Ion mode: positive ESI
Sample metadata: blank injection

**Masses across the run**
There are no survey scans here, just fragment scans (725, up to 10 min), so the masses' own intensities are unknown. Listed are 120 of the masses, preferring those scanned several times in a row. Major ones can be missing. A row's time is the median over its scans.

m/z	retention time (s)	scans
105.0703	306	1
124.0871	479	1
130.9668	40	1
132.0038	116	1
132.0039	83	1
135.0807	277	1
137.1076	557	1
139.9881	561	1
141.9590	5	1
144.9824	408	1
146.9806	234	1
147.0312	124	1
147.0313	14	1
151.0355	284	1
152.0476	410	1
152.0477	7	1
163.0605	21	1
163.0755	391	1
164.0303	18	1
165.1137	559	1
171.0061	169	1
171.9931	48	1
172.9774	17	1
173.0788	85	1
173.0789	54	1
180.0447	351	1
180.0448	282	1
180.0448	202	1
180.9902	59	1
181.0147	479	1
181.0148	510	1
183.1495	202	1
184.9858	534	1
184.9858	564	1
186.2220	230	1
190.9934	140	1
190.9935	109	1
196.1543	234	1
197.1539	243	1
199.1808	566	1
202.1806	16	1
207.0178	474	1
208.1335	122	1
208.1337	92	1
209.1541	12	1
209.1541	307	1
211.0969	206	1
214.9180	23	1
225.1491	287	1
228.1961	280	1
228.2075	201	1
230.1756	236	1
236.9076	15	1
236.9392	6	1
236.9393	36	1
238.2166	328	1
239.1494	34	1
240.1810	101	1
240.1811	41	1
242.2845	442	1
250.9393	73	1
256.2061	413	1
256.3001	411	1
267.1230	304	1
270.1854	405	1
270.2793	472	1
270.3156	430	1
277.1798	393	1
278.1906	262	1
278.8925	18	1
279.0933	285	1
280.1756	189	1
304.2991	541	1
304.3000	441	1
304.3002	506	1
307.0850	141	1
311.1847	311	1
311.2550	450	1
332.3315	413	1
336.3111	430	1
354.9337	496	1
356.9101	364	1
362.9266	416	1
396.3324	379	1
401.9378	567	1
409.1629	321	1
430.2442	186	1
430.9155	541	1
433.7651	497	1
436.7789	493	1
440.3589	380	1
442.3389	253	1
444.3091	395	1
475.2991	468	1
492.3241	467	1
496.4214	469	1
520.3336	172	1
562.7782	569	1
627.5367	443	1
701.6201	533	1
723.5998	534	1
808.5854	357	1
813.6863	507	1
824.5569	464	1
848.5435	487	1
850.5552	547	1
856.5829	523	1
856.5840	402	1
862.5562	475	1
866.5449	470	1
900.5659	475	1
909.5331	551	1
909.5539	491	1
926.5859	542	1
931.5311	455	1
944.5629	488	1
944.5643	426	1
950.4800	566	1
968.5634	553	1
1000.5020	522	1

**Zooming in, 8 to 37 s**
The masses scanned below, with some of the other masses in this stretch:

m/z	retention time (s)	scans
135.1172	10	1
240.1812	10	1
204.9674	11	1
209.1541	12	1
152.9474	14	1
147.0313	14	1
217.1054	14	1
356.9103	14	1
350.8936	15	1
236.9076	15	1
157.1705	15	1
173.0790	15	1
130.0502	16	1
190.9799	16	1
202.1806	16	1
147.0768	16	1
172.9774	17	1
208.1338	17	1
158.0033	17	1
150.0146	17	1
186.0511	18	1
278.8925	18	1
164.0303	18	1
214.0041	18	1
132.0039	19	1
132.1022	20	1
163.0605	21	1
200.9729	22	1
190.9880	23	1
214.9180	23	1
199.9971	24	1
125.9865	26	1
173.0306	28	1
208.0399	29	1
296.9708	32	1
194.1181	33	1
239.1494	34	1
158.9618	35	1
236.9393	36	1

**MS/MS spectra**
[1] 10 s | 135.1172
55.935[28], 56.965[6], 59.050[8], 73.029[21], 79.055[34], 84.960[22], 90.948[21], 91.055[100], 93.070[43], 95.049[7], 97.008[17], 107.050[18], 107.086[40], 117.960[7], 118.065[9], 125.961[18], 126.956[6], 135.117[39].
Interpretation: Ion formula C10H15+; adduct and structure open.
Annotated peaks:
79.055 C6H7+
91.055 C7H7+
93.070 C7H9+
107.086 C8H11+
135.117 C10H15+ (precursor)

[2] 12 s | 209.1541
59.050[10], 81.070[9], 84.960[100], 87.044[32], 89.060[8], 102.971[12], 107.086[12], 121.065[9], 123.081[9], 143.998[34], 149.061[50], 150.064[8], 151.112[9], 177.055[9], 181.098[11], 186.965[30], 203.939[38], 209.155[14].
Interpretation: C13H21O2+; most likely C13H20O2 as [M+H]+. No structure assigned. Some main peaks are unassigned, so the spectrum may be mixed.

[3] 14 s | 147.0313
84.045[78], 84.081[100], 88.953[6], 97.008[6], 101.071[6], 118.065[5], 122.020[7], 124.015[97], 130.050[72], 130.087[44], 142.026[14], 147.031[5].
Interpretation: Unassigned.

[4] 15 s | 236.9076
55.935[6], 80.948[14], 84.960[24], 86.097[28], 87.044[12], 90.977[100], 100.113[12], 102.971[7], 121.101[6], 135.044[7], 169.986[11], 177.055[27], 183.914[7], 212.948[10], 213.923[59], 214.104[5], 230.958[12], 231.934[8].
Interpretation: Likely inorganic or metal-containing ion.

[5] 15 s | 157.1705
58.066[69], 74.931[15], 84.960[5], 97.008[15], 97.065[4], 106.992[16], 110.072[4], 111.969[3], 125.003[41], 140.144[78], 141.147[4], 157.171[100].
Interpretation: Tentatively 4-Amino-2,2,6,6-tetramethylpyridine, CC1(C)CC(N)CC(C)(C)N1 (C9H20N2, [M+H]+).
Annotated peaks:
58.066 C3H8N+
140.144 C9H18N+
157.171 C9H21N2+ (precursor)
Chance of each structure for C9H20N2 [M+H]+:
4-Amino-2,2,6,6-tetramethylpyridine, CC1(C)CC(N)CC(C)(C)N1 (0.66)
something else (0.34)

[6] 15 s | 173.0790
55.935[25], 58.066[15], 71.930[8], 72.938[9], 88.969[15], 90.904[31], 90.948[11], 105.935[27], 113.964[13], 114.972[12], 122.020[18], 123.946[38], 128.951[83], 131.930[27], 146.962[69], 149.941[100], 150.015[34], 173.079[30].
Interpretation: Likely inorganic or metal-containing ion.

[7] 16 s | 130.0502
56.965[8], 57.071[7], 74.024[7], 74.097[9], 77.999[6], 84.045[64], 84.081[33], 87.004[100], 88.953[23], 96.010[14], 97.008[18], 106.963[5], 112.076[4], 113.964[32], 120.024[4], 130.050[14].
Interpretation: C5H8NO3+; most likely C5H7NO3 as [M+H]+. No structure assigned. Some main peaks are unassigned, so the spectrum may be mixed.

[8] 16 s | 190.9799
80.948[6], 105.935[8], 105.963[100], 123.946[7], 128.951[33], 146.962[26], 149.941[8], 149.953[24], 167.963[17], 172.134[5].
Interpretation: Likely inorganic or metal-containing ion.

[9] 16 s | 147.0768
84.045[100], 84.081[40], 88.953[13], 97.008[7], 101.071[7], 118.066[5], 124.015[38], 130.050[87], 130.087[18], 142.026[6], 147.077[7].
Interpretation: Appears at about the same time as scan 7, and together they fit one molecule, C5H7NO3, as [M+H]+ there and [M+NH4]+ here. The ion is then C5H11N2O3+.
Annotated peaks:
84.045 C4H6NO+
101.071 C4H9N2O+
130.050 C5H8NO3+
147.077 C5H11N2O3+ (precursor)
Chance of each structure for C5H10N2O3 [M+H]+:
Glutamine, NC(=O)CCC(N)C(=O)O (0.31)
something else (0.69)

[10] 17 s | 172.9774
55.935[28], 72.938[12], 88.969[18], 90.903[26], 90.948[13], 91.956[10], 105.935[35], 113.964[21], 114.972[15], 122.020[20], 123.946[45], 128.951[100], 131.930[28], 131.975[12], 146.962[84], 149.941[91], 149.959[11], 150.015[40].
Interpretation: Likely inorganic or metal-containing ion.

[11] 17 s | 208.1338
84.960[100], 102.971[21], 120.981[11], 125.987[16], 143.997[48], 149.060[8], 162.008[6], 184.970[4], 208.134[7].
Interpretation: Tentative composition C12H18NO2+. Some main peaks are unassigned, so the spectrum may be mixed.

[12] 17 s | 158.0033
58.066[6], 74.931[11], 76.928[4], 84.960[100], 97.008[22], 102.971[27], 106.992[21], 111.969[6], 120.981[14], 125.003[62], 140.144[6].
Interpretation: Probably not a sample metabolite as such: calcium adduct ion, CaC6H4N3+.

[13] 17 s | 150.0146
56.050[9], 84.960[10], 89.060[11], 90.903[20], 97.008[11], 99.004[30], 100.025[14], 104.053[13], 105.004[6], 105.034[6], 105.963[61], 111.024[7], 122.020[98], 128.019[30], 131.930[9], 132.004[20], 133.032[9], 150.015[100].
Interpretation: Neutral losses: H2O to 132.004, CO to 122.020.

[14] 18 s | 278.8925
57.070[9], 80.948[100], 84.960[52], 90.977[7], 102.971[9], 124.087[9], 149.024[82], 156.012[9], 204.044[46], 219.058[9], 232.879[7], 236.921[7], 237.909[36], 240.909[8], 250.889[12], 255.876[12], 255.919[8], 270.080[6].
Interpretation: Likely inorganic or metal-containing ion. This scan alone may not settle the call.

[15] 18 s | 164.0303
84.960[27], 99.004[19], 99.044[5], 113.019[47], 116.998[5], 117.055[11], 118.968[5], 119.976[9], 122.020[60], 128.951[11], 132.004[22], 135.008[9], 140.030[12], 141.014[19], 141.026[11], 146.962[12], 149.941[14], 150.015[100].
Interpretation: Neutral losses: CH4O to 132.004, C2H2O to 122.020.

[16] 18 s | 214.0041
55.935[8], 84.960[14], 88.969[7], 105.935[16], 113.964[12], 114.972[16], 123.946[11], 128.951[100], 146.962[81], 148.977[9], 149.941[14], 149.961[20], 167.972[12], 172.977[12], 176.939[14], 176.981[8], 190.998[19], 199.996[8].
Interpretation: Likely inorganic or metal-containing ion.

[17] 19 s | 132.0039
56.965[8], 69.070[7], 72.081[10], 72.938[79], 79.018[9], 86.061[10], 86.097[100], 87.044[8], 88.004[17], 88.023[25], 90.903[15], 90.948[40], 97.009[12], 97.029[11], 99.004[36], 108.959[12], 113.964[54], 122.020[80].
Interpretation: Unassigned.

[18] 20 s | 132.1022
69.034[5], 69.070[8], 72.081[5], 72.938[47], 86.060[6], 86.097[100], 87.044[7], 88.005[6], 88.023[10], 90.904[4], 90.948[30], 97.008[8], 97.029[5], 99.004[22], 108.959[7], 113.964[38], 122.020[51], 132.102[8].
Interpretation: C6H14NO2+; most likely C6H13NO2 as [M+H]+. No structure assigned. Some main peaks are unassigned, so the spectrum may be mixed.

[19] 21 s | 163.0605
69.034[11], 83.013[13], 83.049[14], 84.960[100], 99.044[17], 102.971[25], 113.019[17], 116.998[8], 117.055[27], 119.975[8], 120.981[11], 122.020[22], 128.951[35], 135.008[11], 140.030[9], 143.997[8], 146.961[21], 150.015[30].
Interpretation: Ion formula C6H11O5+; adduct and structure open. Some main peaks are unassigned, so the spectrum may be mixed.

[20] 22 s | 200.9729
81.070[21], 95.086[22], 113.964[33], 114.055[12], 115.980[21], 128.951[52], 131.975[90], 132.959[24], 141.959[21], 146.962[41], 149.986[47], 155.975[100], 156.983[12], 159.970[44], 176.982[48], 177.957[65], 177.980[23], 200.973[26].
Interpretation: Probably not a sample metabolite as such: iron adduct ion, FeC5H7NO4+. This scan alone may not settle the call.

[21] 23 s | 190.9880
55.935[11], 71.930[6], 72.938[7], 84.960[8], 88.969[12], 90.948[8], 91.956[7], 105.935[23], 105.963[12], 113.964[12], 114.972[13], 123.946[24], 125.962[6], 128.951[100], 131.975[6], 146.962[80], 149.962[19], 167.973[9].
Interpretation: Likely inorganic or metal-containing ion.

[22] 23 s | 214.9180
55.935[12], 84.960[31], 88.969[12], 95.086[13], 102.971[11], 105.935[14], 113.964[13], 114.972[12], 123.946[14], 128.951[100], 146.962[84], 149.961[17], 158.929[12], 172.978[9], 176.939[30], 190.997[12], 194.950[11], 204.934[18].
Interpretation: Likely inorganic or metal-containing ion.

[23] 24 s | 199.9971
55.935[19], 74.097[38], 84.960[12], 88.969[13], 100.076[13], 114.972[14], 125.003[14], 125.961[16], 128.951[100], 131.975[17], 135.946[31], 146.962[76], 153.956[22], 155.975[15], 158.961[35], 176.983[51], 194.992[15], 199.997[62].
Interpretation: Likely inorganic or metal-containing ion.

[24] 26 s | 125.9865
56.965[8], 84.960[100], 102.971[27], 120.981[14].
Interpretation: Probably not a sample metabolite as such: calcium adduct ion, CaC3H4NO2+.

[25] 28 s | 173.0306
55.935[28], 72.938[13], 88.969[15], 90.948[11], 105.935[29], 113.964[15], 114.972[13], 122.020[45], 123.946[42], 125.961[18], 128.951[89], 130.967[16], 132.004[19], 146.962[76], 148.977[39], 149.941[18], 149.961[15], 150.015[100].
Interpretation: Likely inorganic or metal-containing ion.

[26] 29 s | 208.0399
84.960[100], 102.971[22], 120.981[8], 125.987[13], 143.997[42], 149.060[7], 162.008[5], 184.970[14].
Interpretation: Probably not a sample metabolite as such: calcium adduct ion, CaC7H10N3O2+.

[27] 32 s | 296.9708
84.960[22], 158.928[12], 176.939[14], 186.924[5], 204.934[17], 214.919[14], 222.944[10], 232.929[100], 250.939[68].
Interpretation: Likely inorganic or metal-containing ion.

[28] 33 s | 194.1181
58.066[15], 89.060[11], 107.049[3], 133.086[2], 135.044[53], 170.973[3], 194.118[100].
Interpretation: Tentatively (4-carboxyphenyl)methyl-trimethylazanium, C[N+](C)(C)Cc1ccc(C(=O)O)cc1 (C11H16NO2, [M]+).
Annotated peaks:
58.066 C3H8N+
107.049 C7H7O+
135.044 C8H7O2+
194.118 C11H16NO2+ (precursor)
Chance of each structure for C11H16NO2 [M]+:
(4-carboxyphenyl)methyl-trimethylazanium, C[N+](C)(C)Cc1ccc(C(=O)O)cc1 (0.56)
(3-carboxyphenyl)methyl-trimethylazanium, C[N+](C)(C)Cc1cccc(C(=O)O)c1 (0.06)
something else (0.38)

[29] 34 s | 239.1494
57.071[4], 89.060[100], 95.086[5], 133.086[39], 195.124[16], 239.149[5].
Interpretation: Likely pentaethylene glycol, OCCOCCOCCOCCOCCO (C10H22O6, [M+H]+).
Annotated peaks:
57.071 C4H9+
89.060 C4H9O2+ (piece *CCOCCO)
95.086 C7H11+
133.086 C6H13O3+ (piece *CCOCCOCCO)
195.124 C8H19O5+
239.149 C10H23O6+ (precursor)
Chance of each structure for C10H22O6 [M+H]+:
pentaethylene glycol, OCCOCCOCCOCCOCCO (0.75)
something else (0.25)

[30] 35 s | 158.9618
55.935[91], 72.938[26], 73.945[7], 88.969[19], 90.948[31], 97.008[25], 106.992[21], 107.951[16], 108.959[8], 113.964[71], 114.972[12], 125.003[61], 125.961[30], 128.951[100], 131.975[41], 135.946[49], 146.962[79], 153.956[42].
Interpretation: Likely salt cluster ion.

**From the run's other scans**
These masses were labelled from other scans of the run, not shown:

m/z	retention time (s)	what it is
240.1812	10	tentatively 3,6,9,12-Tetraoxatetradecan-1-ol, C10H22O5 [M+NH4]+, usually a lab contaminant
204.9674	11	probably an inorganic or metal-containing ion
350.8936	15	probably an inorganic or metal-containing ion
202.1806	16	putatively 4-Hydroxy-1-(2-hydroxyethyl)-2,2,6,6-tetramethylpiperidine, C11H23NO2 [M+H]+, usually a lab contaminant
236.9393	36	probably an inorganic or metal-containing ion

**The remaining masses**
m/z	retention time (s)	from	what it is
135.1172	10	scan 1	C10H15+
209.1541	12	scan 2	probably C13H20O2 [M+H]+ (the spectrum may be mixed)
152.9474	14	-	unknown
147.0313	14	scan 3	unknown
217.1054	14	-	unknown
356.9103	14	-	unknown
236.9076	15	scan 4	probably an inorganic or metal-containing ion
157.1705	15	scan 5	tentatively 4-Amino-2,2,6,6-tetramethylpyridine, C9H20N2 [M+H]+, usually a lab contaminant
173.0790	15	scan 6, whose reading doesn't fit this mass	unknown
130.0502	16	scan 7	probably C5H7NO3 [M+H]+ (the spectrum may be mixed)
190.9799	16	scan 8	probably an inorganic or metal-containing ion
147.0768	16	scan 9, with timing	probably [M+NH4]+ of the molecule that gives 130.0502 (C5H7NO3)
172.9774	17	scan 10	probably an inorganic or metal-containing ion
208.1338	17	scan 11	tentatively C12H18NO2+ (the spectrum may be mixed)
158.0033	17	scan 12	probably a calcium adduct ion
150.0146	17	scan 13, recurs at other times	unknown (perhaps background, or a peak's tail)
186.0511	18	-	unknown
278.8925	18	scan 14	probably an inorganic or metal-containing ion
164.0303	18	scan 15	unknown
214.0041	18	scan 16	probably an inorganic or metal-containing ion
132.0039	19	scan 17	unknown
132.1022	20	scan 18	probably C6H13NO2 [M+H]+ (the spectrum may be mixed)
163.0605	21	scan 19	probably C6H11O5+ (the spectrum may be mixed)
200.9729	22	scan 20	probably an iron adduct ion
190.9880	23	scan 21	probably an inorganic or metal-containing ion
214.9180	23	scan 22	probably an inorganic or metal-containing ion
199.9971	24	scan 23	probably an inorganic or metal-containing ion
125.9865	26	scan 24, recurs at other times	probably a calcium adduct ion (perhaps background, or a peak's tail)
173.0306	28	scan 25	probably an inorganic or metal-containing ion
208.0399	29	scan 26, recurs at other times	probably a calcium adduct ion (perhaps background, or a peak's tail)
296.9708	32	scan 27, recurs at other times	probably an inorganic or metal-containing ion (perhaps background, or a peak's tail)
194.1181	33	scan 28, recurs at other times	tentatively (4-carboxyphenyl)methyl-trimethylazanium, C11H16NO2 [M]+, usually a lab contaminant (perhaps background, or a peak's tail)
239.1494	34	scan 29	likely pentaethylene glycol, C10H22O6 [M+H]+, usually a lab contaminant
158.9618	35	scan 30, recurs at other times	probably a salt cluster ion (perhaps background, or a peak's tail)

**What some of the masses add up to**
- At 16 s, 2 masses probably come from one molecule, C5H7NO3: 130.0502 [M+H]+ and 147.0768 [M+NH4]+.